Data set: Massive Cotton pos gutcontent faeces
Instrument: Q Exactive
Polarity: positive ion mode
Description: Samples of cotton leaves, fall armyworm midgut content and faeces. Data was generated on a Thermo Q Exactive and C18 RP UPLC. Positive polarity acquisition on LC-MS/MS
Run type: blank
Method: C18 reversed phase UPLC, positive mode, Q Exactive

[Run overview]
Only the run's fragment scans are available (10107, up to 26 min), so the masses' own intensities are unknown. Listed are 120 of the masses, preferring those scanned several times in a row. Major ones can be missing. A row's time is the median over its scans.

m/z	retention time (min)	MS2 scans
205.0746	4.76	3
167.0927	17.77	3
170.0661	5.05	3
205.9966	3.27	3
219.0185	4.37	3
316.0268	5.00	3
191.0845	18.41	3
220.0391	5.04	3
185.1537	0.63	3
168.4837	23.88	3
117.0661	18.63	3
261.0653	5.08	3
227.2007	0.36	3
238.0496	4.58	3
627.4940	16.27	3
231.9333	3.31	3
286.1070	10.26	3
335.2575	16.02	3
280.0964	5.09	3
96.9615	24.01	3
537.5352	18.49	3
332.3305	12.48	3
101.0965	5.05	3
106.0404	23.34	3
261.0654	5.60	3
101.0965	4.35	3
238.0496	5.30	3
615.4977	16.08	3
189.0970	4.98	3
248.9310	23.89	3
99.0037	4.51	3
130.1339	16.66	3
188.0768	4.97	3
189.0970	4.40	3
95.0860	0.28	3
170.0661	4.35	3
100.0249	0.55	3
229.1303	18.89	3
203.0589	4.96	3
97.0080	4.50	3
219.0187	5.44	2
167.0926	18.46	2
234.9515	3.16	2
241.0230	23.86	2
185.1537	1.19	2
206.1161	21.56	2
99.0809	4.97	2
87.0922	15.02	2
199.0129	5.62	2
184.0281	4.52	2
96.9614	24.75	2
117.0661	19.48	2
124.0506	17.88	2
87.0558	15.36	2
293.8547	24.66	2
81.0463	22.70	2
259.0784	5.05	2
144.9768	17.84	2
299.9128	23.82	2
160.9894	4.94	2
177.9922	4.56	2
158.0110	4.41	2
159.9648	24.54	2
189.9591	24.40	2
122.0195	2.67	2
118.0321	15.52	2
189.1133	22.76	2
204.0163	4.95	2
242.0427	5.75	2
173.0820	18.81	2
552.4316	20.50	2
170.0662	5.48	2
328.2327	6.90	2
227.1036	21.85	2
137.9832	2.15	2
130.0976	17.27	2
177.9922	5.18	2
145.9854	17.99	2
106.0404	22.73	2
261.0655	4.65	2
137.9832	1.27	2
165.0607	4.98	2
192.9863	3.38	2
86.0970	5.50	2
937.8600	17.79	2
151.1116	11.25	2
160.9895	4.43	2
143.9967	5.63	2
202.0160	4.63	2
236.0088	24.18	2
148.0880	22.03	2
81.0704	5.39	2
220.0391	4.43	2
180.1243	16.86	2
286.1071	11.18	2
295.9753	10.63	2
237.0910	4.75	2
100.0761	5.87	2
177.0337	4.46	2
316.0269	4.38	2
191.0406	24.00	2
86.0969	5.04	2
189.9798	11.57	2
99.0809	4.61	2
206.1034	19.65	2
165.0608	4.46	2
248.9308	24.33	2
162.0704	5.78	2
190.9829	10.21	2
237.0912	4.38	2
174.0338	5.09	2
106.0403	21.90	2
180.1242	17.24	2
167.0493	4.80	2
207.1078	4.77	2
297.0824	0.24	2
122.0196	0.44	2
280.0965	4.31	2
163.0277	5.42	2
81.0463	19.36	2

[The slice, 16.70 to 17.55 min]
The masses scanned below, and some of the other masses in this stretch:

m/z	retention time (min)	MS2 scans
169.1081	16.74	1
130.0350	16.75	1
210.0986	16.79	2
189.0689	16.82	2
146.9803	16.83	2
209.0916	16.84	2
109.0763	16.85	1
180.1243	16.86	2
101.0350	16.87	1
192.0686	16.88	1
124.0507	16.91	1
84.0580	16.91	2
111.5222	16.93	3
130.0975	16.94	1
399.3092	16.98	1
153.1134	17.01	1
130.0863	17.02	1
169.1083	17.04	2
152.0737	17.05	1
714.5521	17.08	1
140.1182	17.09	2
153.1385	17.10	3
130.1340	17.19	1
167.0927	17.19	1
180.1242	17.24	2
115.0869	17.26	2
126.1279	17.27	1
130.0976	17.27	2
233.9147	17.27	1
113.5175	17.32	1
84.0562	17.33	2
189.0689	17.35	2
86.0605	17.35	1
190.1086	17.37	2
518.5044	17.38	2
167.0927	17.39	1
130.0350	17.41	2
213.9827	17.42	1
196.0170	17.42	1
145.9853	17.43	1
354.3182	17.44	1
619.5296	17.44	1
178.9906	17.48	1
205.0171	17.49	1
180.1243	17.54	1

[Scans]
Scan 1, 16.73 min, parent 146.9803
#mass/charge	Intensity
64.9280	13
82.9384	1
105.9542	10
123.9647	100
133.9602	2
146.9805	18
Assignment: Probably not a sample metabolite as such: magnesium adduct ion, MgC2H4N2O2Cl+.

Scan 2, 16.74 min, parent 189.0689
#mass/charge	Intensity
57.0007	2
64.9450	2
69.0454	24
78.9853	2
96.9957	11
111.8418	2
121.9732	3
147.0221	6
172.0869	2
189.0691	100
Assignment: C7H13N2O2S+; most likely C7H12N2O2S as [M+H]+. No structure assigned. A better scan would help confirm this.
Peak assignments: 189.0691 precursor; 147.0221 C4H7N2O2S+ (loss of C3H6); 78.9853 CH3O2S+; 69.0454 C3H5N2+

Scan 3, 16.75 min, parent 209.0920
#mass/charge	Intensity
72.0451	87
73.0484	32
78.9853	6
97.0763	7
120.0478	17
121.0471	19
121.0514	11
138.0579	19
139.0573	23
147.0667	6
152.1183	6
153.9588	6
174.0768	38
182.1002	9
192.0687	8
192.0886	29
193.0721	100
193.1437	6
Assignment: By mass alone: 97.0763 C5H9N2+, 72.0451 C3H6NO+.

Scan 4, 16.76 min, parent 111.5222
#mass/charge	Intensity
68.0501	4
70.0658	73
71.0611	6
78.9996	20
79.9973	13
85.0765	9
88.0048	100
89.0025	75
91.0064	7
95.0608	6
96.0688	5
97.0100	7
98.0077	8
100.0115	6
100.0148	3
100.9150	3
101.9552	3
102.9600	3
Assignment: Unassigned.

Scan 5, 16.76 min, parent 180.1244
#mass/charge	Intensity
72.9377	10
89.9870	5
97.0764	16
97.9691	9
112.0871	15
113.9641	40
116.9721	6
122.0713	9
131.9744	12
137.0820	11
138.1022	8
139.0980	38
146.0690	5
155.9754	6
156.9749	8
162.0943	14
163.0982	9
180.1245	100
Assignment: Ion formula C8H14N5+; adduct and structure open. A better scan would help confirm this.

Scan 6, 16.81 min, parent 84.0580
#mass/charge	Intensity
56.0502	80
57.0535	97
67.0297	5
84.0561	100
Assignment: C3H6N3+; most likely C3H5N3 as [M+H]+. No structure assigned.

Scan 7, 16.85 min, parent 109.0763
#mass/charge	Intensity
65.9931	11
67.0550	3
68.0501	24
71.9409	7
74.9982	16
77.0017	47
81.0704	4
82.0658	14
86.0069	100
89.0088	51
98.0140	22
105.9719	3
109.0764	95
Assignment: Best ion formula, uncertain: C6H9N2+. The call may need more than this one scan. Much of the strong signal is not assigned to this ion.

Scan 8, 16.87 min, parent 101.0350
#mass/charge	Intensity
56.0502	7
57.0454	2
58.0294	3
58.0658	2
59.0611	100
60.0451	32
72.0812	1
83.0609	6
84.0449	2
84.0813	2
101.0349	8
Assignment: Ion formula C3H5N2O2+; adduct and structure open. A better scan would help confirm this. Much of the strong signal is not assigned to this ion.

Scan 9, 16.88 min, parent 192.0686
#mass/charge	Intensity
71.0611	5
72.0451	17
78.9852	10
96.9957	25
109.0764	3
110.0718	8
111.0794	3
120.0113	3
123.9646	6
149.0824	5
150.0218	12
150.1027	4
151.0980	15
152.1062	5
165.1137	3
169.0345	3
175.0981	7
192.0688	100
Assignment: Neutral losses: C3H6 to 150.0218. By mass alone: 72.0451 C3H6NO+.

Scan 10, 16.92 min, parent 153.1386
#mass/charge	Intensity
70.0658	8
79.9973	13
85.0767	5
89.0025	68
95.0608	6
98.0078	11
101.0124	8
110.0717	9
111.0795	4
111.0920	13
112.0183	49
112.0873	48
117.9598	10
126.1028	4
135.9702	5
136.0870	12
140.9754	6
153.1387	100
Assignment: Best ion formula, uncertain: C9H17N2+. This ion alone may not settle the call.

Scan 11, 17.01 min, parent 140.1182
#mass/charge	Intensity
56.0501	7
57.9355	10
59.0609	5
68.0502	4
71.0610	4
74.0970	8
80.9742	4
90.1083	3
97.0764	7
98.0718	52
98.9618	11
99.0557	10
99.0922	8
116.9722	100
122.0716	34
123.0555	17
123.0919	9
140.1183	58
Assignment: Best ion formula, uncertain: C7H14N3+.

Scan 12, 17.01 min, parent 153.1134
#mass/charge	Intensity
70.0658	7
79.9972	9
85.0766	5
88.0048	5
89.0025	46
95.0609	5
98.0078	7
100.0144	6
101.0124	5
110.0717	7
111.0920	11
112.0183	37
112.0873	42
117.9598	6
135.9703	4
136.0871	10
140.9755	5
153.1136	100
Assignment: Ion formula C7H13N4+; adduct and structure open.

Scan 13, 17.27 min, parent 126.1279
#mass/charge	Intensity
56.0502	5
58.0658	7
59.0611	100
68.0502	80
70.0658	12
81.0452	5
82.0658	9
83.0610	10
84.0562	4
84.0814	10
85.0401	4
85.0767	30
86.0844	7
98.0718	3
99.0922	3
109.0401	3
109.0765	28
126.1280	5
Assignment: C8H16N+; most likely C8H15N as [M+H]+. No structure assigned.

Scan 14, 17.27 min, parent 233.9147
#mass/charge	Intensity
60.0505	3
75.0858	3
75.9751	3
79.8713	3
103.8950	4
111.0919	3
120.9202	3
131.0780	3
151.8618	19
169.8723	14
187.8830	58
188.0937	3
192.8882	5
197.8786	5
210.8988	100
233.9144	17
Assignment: Reads as inorganic or metal-containing ion.

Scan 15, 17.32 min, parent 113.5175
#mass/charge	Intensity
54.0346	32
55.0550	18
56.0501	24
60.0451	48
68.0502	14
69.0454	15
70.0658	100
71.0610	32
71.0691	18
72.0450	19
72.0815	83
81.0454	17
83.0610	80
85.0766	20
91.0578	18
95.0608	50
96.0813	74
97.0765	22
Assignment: Unknown.

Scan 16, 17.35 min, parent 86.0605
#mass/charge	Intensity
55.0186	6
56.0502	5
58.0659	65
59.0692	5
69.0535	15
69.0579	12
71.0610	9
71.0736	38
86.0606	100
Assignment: C4H8NO+; most likely C4H7NO as [M+H]+. No structure assigned.
Peak assignments: 86.0606 precursor; 58.0659 C3H8N+ (loss of CO); 56.0502 C3H6N+ (loss of CH2O); 55.0186 C3H3O+ (loss of CH5N)
Possible structures for C4H7NO [M+H]+ (probability): Methacrylamide, C=C(C)C(N)=O, p=0.15; other, p=0.85

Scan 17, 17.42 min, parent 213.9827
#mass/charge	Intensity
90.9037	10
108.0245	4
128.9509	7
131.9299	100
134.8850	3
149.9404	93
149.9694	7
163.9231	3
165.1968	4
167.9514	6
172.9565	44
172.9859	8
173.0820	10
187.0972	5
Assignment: Reads as inorganic or metal-containing ion.

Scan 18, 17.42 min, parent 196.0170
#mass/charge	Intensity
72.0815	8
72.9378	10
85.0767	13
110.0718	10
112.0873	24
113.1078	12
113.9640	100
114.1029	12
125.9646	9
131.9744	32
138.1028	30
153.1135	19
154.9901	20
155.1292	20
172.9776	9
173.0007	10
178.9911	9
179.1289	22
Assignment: Probably not a sample metabolite as such: iron adduct ion, FeC6H10N3O+.

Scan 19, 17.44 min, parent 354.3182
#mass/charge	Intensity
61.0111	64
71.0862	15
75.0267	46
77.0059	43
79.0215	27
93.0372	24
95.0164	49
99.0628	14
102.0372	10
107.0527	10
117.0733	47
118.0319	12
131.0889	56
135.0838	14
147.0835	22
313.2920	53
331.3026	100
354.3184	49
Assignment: By mass alone: 71.0862 C5H11+.

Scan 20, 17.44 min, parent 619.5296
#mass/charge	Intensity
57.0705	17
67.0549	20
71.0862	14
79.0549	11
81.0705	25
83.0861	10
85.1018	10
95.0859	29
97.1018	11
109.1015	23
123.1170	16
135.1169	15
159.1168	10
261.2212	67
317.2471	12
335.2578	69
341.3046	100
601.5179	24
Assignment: Ion formula C39H71O5+; adduct and structure open. Class: Glycerolipids.
Peak assignments: 261.2212 C18H29O+; 159.1168 C12H15+; 135.1169 C10H15+; 123.1170 C9H15+; 109.1015 C8H13+; 97.1018 C7H13+; 95.0859 C7H11+; 85.1018 C6H13+; 83.0861 C6H11+; 81.0705 C6H9+; 79.0549 C6H7+; 71.0862 C5H11+; 67.0549 C5H7+; 57.0705 C4H9+

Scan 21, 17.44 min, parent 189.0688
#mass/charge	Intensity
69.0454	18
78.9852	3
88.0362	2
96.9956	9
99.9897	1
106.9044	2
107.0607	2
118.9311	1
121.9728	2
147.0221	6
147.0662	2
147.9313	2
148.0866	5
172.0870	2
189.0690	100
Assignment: Neutral losses: C3H6 to 147.0221. By mass alone: 69.0454 C3H5N2+.

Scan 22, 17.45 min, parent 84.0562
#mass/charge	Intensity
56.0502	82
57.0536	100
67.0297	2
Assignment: C3H6N3+; most likely C3H5N3 as [M+H]+. No structure assigned.

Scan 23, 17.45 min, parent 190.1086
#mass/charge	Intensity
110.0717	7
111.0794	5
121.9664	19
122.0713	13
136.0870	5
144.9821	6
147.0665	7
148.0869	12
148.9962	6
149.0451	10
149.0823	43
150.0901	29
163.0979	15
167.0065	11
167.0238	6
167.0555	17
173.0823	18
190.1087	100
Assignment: Best ion formula, uncertain: C9H12N5+.
Peak assignments: 190.1087 precursor; 173.0823 C9H9N4+ (loss of NH3); 163.0979 C8H11N4+ (loss of HCN); 150.0901 C7H10N4+•; 149.0823 C7H9N4+ (loss of C2H3N); 148.0869 C8H10N3+ (loss of CH2N2); 147.0665 C7H7N4+ (loss of C2H5N); 136.0870 C7H10N3+ (loss of C2H2N2); 122.0713 C6H8N3+ (loss of C3H4N2); 110.0717 C5H8N3+ (loss of C4H4N2)

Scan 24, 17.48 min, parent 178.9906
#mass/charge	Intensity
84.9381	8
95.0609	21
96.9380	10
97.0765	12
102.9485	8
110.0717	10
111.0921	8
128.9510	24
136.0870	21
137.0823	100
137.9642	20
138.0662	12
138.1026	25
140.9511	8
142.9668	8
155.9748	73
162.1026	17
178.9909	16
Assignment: No annotation.

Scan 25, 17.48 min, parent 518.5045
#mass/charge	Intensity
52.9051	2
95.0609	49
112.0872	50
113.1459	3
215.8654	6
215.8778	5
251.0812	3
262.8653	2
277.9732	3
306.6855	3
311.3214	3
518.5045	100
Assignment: Formula candidates: C33H64N3O+ 0.12. By mass alone: 112.0872 C5H10N3+, 95.0609 C5H7N2+.

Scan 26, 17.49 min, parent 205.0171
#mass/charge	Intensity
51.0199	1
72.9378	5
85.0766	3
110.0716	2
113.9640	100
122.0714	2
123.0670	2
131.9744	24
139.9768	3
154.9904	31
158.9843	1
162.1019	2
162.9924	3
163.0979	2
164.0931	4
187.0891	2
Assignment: Reads as inorganic or metal-containing ion.

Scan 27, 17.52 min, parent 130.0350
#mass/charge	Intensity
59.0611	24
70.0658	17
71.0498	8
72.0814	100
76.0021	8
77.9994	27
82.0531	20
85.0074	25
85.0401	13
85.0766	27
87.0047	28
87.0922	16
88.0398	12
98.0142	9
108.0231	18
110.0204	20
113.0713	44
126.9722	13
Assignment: By mass alone: 59.0611 C2H7N2+.

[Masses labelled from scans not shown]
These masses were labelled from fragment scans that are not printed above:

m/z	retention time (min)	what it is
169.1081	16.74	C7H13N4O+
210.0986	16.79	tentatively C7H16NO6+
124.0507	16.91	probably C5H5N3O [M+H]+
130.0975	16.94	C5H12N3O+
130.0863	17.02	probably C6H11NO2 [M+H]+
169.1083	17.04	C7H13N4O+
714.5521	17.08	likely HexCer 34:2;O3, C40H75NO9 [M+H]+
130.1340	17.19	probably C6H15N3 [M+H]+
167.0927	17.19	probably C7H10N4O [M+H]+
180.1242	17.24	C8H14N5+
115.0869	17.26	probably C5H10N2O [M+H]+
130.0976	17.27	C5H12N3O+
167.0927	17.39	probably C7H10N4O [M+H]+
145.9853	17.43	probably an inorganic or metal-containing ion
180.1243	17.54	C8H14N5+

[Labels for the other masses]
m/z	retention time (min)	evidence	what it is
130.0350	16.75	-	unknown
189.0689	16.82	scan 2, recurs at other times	probably C7H12N2O2S [M+H]+ (perhaps background, or a peak's tail)
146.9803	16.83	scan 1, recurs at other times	probably a magnesium adduct ion (perhaps background, or a peak's tail)
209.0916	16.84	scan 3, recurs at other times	unknown (perhaps background, or a peak's tail)
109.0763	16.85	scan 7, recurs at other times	tentatively C6H9N2+ (the spectrum may be mixed) (perhaps background, or a peak's tail)
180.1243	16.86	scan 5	probably C8H14N5+
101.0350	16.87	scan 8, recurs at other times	probably C3H5N2O2+ (the spectrum may be mixed) (perhaps background, or a peak's tail)
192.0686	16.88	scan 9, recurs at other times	unknown (perhaps background, or a peak's tail)
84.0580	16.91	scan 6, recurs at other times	probably C3H5N3 [M+H]+ (perhaps background, or a peak's tail)
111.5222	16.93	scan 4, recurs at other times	unknown (perhaps background, or a peak's tail)
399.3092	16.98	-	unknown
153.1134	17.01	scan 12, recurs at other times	probably C7H13N4+ (perhaps background, or a peak's tail)
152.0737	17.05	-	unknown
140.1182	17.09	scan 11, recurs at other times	tentatively C7H14N3+ (perhaps background, or a peak's tail)
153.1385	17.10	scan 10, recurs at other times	tentatively C9H17N2+ (perhaps background, or a peak's tail)
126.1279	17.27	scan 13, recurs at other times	probably C8H15N [M+H]+ (perhaps background, or a peak's tail)
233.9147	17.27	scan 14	probably an inorganic or metal-containing ion
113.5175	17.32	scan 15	unknown
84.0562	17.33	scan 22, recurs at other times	probably C3H5N3 [M+H]+ (perhaps background, or a peak's tail)
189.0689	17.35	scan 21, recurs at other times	unknown (perhaps background, or a peak's tail)
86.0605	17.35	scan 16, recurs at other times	probably C4H7NO [M+H]+ (perhaps background, or a peak's tail)
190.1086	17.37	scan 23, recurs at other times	tentatively C9H12N5+ (perhaps background, or a peak's tail)
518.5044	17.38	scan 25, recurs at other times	unknown (perhaps background, or a peak's tail)
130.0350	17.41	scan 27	unknown
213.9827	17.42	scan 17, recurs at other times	probably an inorganic or metal-containing ion (perhaps background, or a peak's tail)
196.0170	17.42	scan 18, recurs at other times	probably an iron adduct ion (perhaps background, or a peak's tail)
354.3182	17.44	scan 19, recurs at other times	unknown (perhaps background, or a peak's tail)
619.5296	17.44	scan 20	C39H71O5+
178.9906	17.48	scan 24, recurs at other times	unknown (perhaps background, or a peak's tail)
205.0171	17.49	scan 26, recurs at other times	probably an inorganic or metal-containing ion (perhaps background, or a peak's tail)